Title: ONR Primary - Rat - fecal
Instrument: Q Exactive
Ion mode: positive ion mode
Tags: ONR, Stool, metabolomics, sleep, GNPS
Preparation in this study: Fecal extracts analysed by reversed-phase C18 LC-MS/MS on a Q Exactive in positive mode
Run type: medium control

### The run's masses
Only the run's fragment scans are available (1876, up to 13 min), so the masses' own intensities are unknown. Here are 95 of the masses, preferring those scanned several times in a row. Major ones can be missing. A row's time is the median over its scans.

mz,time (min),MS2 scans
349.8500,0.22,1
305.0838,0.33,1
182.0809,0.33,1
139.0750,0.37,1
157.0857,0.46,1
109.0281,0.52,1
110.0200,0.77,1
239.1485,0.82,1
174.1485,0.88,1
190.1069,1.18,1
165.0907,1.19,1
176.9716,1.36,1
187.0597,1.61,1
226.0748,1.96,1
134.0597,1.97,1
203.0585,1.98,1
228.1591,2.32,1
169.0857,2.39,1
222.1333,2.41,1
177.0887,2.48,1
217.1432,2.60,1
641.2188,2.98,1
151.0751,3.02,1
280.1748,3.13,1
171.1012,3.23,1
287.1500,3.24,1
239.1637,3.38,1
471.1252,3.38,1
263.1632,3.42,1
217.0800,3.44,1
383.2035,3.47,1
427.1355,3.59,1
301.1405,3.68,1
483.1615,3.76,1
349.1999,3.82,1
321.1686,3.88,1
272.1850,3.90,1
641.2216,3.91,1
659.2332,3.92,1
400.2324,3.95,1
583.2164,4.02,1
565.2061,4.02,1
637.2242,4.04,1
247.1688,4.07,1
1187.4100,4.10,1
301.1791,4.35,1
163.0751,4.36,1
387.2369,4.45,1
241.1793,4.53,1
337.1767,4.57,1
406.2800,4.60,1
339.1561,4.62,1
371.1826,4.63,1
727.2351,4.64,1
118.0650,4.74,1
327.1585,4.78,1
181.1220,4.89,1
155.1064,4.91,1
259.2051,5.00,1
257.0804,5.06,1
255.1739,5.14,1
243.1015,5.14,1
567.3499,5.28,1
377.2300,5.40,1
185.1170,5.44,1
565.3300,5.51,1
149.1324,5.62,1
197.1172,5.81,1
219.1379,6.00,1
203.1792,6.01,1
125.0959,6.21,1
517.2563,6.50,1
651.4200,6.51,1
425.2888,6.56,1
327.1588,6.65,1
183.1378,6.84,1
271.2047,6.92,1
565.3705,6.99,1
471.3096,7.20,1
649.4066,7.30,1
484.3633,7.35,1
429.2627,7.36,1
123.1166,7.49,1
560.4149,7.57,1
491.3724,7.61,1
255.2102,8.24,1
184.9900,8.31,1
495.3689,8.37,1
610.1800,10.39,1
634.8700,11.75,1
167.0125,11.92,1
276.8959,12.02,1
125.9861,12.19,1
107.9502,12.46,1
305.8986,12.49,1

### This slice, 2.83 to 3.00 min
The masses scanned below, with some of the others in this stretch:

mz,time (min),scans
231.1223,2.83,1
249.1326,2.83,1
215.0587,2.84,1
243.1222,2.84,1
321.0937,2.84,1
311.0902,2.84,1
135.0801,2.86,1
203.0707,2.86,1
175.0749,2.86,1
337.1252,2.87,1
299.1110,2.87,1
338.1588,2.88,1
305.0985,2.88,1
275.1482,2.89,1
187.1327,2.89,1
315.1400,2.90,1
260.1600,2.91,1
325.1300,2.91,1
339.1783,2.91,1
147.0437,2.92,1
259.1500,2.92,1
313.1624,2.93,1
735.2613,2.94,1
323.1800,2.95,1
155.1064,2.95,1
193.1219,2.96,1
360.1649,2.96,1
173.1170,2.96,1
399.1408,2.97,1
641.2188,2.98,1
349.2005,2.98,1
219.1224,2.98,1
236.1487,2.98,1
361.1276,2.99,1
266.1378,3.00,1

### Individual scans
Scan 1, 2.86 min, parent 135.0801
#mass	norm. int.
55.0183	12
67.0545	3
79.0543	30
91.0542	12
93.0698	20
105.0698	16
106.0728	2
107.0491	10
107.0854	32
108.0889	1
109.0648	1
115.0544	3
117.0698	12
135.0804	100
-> Ion formula C9H11O+; adduct and structure open.
Peak formulas, by exact mass: m/z 135.0804 C9H11O+ (precursor); m/z 117.0698 C9H9+ (H2O lost); m/z 107.0854 C8H11+ (CO lost); m/z 107.0491 C7H7O+ (C2H4 lost); m/z 105.0698 C8H9+ (CH2O lost); m/z 93.0698 C7H9+ (C2H2O lost); m/z 91.0542 C7H7+ (C2H4O lost); m/z 79.0543 C6H7+ (C3H4O lost); m/z 67.0545 C5H7+ (C4H4O lost); m/z 55.0183 C3H3O+ (C6H8 lost)

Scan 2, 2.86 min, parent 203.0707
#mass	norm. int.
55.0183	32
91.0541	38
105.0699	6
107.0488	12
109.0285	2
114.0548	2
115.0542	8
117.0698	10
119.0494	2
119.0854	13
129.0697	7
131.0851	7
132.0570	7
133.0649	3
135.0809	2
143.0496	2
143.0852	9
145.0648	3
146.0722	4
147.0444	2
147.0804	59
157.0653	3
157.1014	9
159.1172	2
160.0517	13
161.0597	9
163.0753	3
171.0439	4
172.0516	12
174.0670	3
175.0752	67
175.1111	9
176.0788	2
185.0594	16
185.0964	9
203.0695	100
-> Ion formula C12H11O3+; adduct and structure open.
Peak formulas, by exact mass: m/z 203.0695 C12H11O3+ (precursor); m/z 185.0594 C12H9O2+ (H2O lost); m/z 175.0752 C11H11O2+ (CO lost); m/z 172.0516 C11H8O2+•; m/z 171.0439 C11H7O2+ (CH4O lost); m/z 161.0597 C10H9O2+ (C2H2O lost); m/z 160.0517 C10H8O2+•; m/z 157.0653 C11H9O+ (CH2O2 lost); m/z 147.0804 C10H11O+ (C2O2 lost); m/z 145.0648 C10H9O+ (C2H2O2 lost); m/z 133.0649 C9H9O+ (C3H2O2 lost); m/z 132.0570 C9H8O+•; m/z 131.0851 C10H11+ (C2O3 lost); m/z 129.0697 C10H9+ (C2H2O3 lost); m/z 119.0854 C9H11+ (C3O3 lost); m/z 117.0698 C9H9+ (C3H2O3 lost); m/z 115.0542 C9H7+ (C3H4O3 lost); m/z 107.0488 C7H7O+ (C5H4O2 lost); m/z 105.0699 C8H9+ (C4H2O3 lost); m/z 91.0541 C7H7+; m/z 55.0183 C3H3O+

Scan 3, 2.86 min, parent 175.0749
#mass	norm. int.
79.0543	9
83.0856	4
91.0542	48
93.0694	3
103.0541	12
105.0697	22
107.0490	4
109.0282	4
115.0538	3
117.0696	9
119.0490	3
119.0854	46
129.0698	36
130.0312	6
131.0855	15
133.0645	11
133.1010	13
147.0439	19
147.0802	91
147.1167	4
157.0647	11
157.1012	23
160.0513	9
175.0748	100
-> Ion formula C11H11O2+; adduct and structure open.
Peak formulas, by exact mass: m/z 175.0748 C11H11O2+ (precursor); m/z 160.0513 C10H8O2+•; m/z 157.0647 C11H9O+ (H2O lost); m/z 147.0802 C10H11O+ (CO lost); m/z 147.0439 C9H7O2+ (C2H4 lost); m/z 133.0645 C9H9O+ (C2H2O lost); m/z 131.0855 C10H11+ (CO2 lost); m/z 129.0698 C10H9+ (CH2O2 lost); m/z 119.0854 C9H11+ (C2O2 lost); m/z 117.0696 C9H9+ (C2H2O2 lost); m/z 107.0490 C7H7O+ (C4H4O lost); m/z 105.0697 C8H9+ (C3H2O2 lost); m/z 103.0541 C8H7+ (C3H4O2 lost); m/z 91.0542 C7H7+ (C4H4O2 lost); m/z 79.0543 C6H7+ (C5H4O2 lost)

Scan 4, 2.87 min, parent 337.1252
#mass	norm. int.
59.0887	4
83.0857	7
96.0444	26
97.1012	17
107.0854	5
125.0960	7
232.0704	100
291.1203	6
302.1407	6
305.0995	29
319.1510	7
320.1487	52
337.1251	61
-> Ion formula probably C15H22NaO7+.
Peak formulas, by exact mass: m/z 337.1251 C15H22NaO7+ (precursor); m/z 305.0995 C14H18NaO6+ (CH4O lost); m/z 291.1203 C14H20NaO5+ (CH2O2 lost); m/z 232.0704 C11H13NaO4+•; m/z 125.0960 C8H13O+; m/z 107.0854 C8H11+; m/z 97.1012 C7H13+; m/z 83.0857 C6H11+
Possible structures for C15H22O7 [M+Na]+ (probability): COc1cc(C=CCO)cc(OC)c1OC(CO)C(O)CO (in silico) 0.11; other 0.89

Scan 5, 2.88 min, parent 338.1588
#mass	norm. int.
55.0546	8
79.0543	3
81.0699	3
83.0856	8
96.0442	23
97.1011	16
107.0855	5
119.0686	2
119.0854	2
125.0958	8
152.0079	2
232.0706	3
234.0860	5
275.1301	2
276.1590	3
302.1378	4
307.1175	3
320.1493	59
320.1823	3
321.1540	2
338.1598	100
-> Ion formula C17H24NO6+; adduct and structure open.
Peak formulas, by exact mass: m/z 338.1598 C17H24NO6+ (precursor); m/z 320.1493 C17H22NO5+ (H2O lost); m/z 307.1175 C16H19O6+ (CH5N lost); m/z 302.1378 C17H20NO4+ (2 H2O lost); m/z 276.1590 C16H22NO3+ (CH2O3 lost); m/z 125.0958 C8H13O+; m/z 107.0855 C8H11+; m/z 97.1011 C7H13+; m/z 96.0442 C5H6NO+; m/z 83.0856 C6H11+; m/z 81.0699 C6H9+; m/z 79.0543 C6H7+; m/z 55.0546 C4H7+

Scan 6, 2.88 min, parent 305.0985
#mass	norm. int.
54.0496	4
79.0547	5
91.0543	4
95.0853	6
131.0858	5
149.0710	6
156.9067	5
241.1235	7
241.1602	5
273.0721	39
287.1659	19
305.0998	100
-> Ion formula probably C14H18NaO6+. A better scan would help confirm this.

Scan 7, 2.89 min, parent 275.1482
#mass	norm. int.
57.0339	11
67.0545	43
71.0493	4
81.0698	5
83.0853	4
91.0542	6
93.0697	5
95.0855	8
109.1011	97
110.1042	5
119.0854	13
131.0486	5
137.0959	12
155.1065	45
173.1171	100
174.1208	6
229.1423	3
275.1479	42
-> Ion formula probably C13H23O6+.
Peak formulas, by exact mass: m/z 275.1479 C13H23O6+ (precursor); m/z 173.1171 C9H17O3+; m/z 155.1065 C9H15O2+; m/z 137.0959 C9H13O+; m/z 131.0486 C9H7O+; m/z 119.0854 C9H11+; m/z 109.1011 C8H13+; m/z 95.0855 C7H11+; m/z 93.0697 C7H9+; m/z 91.0542 C7H7+; m/z 81.0698 C6H9+; m/z 71.0493 C4H7O+; m/z 67.0545 C5H7+; m/z 57.0339 C3H5O+

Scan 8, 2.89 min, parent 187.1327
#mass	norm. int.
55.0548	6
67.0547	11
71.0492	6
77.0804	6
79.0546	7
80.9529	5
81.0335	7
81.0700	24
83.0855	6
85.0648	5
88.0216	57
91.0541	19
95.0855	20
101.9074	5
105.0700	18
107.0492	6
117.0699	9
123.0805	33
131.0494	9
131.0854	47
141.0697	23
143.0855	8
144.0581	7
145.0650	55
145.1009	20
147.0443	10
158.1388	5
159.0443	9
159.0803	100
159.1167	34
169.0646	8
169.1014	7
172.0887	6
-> Ion formula probably C10H19O3+. Another ion of the same compound would help confirm this.

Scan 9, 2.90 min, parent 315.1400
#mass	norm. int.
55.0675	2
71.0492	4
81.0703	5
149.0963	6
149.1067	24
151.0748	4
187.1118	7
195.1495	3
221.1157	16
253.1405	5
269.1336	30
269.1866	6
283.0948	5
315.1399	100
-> Small ions: 149.0963 C10H13O+, 81.0703 C6H9+, 71.0492 C4H7O+. Formula: undetermined. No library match.

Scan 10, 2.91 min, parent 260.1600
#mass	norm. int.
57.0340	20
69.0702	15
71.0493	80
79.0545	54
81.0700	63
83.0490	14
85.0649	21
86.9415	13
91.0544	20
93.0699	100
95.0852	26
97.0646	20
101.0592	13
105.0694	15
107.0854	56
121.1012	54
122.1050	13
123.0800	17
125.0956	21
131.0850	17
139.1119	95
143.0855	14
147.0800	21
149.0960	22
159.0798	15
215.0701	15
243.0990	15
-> Small ions: 125.0956 C8H13O+, 123.0800 C8H11O+, 107.0854 C8H11+, 105.0694 C8H9+, 101.0592 C5H9O2+, 97.0646 C6H9O+, 95.0852 C7H11+, 93.0699 C7H9+, 85.0649 C5H9O+, 83.0490 C5H7O+, 81.0700 C6H9+, 79.0545 C6H7+, 71.0493 C4H7O+, 69.0702 C5H9+. Formula: undetermined. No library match.

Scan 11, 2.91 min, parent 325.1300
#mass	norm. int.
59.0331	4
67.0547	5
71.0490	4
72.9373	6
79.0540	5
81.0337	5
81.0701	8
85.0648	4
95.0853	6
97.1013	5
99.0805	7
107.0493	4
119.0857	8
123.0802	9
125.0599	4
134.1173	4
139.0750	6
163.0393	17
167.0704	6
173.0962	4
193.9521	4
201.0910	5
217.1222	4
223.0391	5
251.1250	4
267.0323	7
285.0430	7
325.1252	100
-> Small ions: 167.0704 C9H11O3+, 134.1173 C6H16NO2+, 125.0599 C7H9O2+, 123.0802 C8H11O+, 119.0857 C9H11+, 107.0493 C7H7O+, 99.0805 C6H11O+, 97.1013 C7H13+, 95.0853 C7H11+, 85.0648 C5H9O+, 81.0701 C6H9+, 81.0337 C5H5O+, 79.0540 C6H7+, 71.0490 C4H7O+, 67.0547 C5H7+. Tentative formulas, best first: C15H22N2O4P+, score 0.11. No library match.

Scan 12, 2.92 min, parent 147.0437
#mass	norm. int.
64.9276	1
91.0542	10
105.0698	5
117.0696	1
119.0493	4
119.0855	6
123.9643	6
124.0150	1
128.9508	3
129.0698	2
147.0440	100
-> Ion formula C9H7O2+; adduct and structure open.

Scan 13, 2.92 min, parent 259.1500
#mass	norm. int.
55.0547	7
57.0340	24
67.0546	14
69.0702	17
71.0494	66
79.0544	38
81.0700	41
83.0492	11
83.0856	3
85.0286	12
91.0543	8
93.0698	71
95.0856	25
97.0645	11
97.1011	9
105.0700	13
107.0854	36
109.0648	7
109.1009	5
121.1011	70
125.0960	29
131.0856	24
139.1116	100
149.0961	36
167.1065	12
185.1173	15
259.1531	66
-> Small ions: 131.0856 C10H11+, 121.1011 C9H13+, 107.0854 C8H11+, 105.0700 C8H9+, 97.1011 C7H13+, 95.0856 C7H11+, 93.0698 C7H9+, 91.0543 C7H7+, 81.0700 C6H9+, 79.0544 C6H7+, 69.0702 C5H9+, 67.0546 C5H7+, 57.0340 C3H5O+, 55.0547 C4H7+. Formula: undetermined. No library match.

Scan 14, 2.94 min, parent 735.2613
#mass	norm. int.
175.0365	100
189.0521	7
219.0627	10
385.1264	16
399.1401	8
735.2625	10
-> Ion formula probably C37H44NaO14+.
Peak formulas, by exact mass: m/z 735.2625 C37H44NaO14+ (precursor); m/z 399.1401 C20H24NaO7+; m/z 385.1264 C19H22NaO7+; m/z 219.0627 C10H12NaO4+; m/z 189.0521 C9H10NaO3+; m/z 175.0365 C8H8NaO3+
Possible structures for C37H44O14 [M+Na]+ (probability): COc1cc(C(O)C(CO)Oc2ccc(C(O)C(CO)Oc3ccc(C(O)C(CO)c4ccc(O)c(OC)c4)cc3OC)cc2OC)ccc1O 0.13; other 0.87

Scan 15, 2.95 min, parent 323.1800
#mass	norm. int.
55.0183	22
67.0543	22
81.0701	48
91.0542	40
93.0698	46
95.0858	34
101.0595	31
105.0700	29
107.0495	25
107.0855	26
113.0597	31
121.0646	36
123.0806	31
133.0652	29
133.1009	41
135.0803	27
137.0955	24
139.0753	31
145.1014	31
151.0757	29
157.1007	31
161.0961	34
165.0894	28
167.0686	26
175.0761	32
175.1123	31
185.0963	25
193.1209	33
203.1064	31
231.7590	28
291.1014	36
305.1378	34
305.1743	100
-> Small ions: 157.1007 C12H13+, 151.0757 C9H11O2+, 145.1014 C11H13+, 139.0753 C8H11O2+, 135.0803 C9H11O+, 133.1009 C10H13+, 123.0806 C8H11O+, 121.0646 C8H9O+, 113.0597 C6H9O2+, 107.0855 C8H11+, 107.0495 C7H7O+, 105.0700 C8H9+, 101.0595 C5H9O2+, 95.0858 C7H11+, 93.0698 C7H9+, 91.0542 C7H7+, 81.0701 C6H9+, 67.0543 C5H7+, 55.0183 C3H3O+. Commonly read as 91.0542 (benzyl or tropylium), though other structures fit. Formula: undetermined. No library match.

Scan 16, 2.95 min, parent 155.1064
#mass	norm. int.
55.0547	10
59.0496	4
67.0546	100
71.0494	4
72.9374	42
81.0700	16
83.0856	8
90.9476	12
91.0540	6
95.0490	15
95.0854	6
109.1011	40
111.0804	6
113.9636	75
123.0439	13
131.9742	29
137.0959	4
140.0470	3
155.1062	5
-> Likely formula C9H14O2 ([M+H]+, ion C9H15O2+).
Peak formulas, by exact mass: m/z 155.1062 C9H15O2+ (precursor); m/z 111.0804 C7H11O+ (C2H4O lost); m/z 109.1011 C8H13+ (CH2O2 lost); m/z 95.0854 C7H11+ (C2H4O2 lost); m/z 95.0490 C6H7O+ (C3H8O lost); m/z 91.0540 C7H7+; m/z 83.0856 C6H11+ (C3H4O2 lost); m/z 81.0700 C6H9+ (C3H6O2 lost); m/z 71.0494 C4H7O+ (C5H8O lost); m/z 67.0546 C5H7+ (C4H8O2 lost); m/z 59.0496 C3H7O+ (C6H8O lost); m/z 55.0547 C4H7+

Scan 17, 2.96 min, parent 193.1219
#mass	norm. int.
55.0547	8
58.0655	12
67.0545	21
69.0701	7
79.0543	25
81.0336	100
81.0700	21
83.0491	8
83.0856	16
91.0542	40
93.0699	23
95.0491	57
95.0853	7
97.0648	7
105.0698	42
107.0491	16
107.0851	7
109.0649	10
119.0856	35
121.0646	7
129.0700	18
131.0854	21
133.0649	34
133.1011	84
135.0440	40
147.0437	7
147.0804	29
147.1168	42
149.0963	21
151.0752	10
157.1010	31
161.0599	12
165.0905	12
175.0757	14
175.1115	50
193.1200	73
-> Neutral losses: H2O to 175.1115, 2 H2O to 157.1010, CH2O2 to 147.1168, C2H4O2 to 133.1011. Small ions: 149.0963 C10H13O+, 147.1168 C11H15+, 133.1011 C10H13+, 131.0854 C10H11+, 121.0646 C8H9O+, 119.0856 C9H11+, 109.0649 C7H9O+, 107.0851 C8H11+, 107.0491 C7H7O+, 105.0698 C8H9+, 97.0648 C6H9O+, 95.0853 C7H11+, 95.0491 C6H7O+, 93.0699 C7H9+, 91.0542 C7H7+, 83.0856 C6H11+, 83.0491 C5H7O+, 81.0700 C6H9+, 81.0336 C5H5O+, 79.0543 C6H7+, 69.0701 C5H9+, 67.0545 C5H7+, 58.0655 C3H8N+, 55.0547 C4H7+. Commonly read as 91.0542 (benzyl or tropylium), though other structures fit. Formula: undetermined. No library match.

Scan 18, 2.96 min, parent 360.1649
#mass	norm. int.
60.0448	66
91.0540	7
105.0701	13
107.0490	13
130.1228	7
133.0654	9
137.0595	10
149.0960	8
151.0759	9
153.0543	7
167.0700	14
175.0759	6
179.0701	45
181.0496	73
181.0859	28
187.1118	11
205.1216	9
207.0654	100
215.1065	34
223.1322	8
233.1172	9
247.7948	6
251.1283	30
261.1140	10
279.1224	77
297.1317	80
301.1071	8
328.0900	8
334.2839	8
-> Ion formula C16H26NO8+; adduct and structure open. Likely class: Carboxylic acids and derivatives. A better scan would help confirm this.
Peak formulas, by exact mass: m/z 279.1224 C15H19O5+; m/z 251.1283 C14H19O4+; m/z 233.1172 C14H17O3+; m/z 223.1322 C13H19O3+; m/z 215.1065 C14H15O2+; m/z 205.1216 C13H17O2+; m/z 187.1118 C13H15O+; m/z 181.0859 C10H13O3+; m/z 181.0496 C9H9O4+; m/z 179.0701 C10H11O3+; m/z 175.0759 C11H11O2+; m/z 167.0700 C9H11O3+; m/z 153.0543 C8H9O3+; m/z 151.0759 C9H11O2+; m/z 149.0960 C10H13O+; m/z 137.0595 C8H9O2+; m/z 133.0654 C9H9O+; m/z 107.0490 C7H7O+; m/z 105.0701 C8H9+; m/z 91.0540 C7H7+

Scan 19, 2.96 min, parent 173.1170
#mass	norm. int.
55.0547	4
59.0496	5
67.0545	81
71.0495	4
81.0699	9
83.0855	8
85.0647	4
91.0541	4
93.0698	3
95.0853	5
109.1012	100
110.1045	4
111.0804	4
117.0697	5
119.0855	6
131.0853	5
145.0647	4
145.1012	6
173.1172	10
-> Ion formula C9H17O3+; adduct and structure open.
Peak formulas, by exact mass: m/z 173.1172 C9H17O3+ (precursor); m/z 119.0855 C9H11+ (3 H2O lost); m/z 111.0804 C7H11O+ (C2H6O2 lost); m/z 109.1012 C8H13+ (CH2O2 + H2O lost); m/z 95.0853 C7H11+ (C2H6O3 lost); m/z 83.0855 C6H11+ (C3H6O3 lost); m/z 81.0699 C6H9+ (C3H8O3 lost); m/z 67.0545 C5H7+; m/z 59.0496 C3H7O+; m/z 55.0547 C4H7+

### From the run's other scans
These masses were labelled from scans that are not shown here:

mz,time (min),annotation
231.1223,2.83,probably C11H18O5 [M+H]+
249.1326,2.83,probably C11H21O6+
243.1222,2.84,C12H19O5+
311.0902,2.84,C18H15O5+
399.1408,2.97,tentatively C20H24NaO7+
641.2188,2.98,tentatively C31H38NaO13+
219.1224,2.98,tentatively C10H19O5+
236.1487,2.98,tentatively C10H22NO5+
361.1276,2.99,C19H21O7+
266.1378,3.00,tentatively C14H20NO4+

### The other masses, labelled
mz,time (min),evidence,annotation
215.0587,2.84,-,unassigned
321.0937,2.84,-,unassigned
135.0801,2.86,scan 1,C9H11O+
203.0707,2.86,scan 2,C12H11O3+
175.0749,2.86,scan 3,C11H11O2+
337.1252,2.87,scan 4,tentatively C15H22NaO7+
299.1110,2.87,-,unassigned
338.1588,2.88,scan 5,C17H24NO6+
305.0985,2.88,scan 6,tentatively C14H18NaO6+
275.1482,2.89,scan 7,tentatively C13H23O6+
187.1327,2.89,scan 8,tentatively C10H19O3+
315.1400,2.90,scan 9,unassigned
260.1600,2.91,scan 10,unassigned
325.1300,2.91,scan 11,unassigned
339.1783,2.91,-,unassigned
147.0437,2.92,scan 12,probably C9H7O2+
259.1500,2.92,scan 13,unassigned
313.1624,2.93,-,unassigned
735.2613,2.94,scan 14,tentatively C37H44NaO14+
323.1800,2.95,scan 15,unassigned
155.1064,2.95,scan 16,probably C9H14O2 [M+H]+
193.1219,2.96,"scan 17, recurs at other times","unassigned (perhaps background, or a peak's tail)"
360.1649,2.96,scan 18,probably C16H26NO8+
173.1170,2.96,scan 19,C9H17O3+
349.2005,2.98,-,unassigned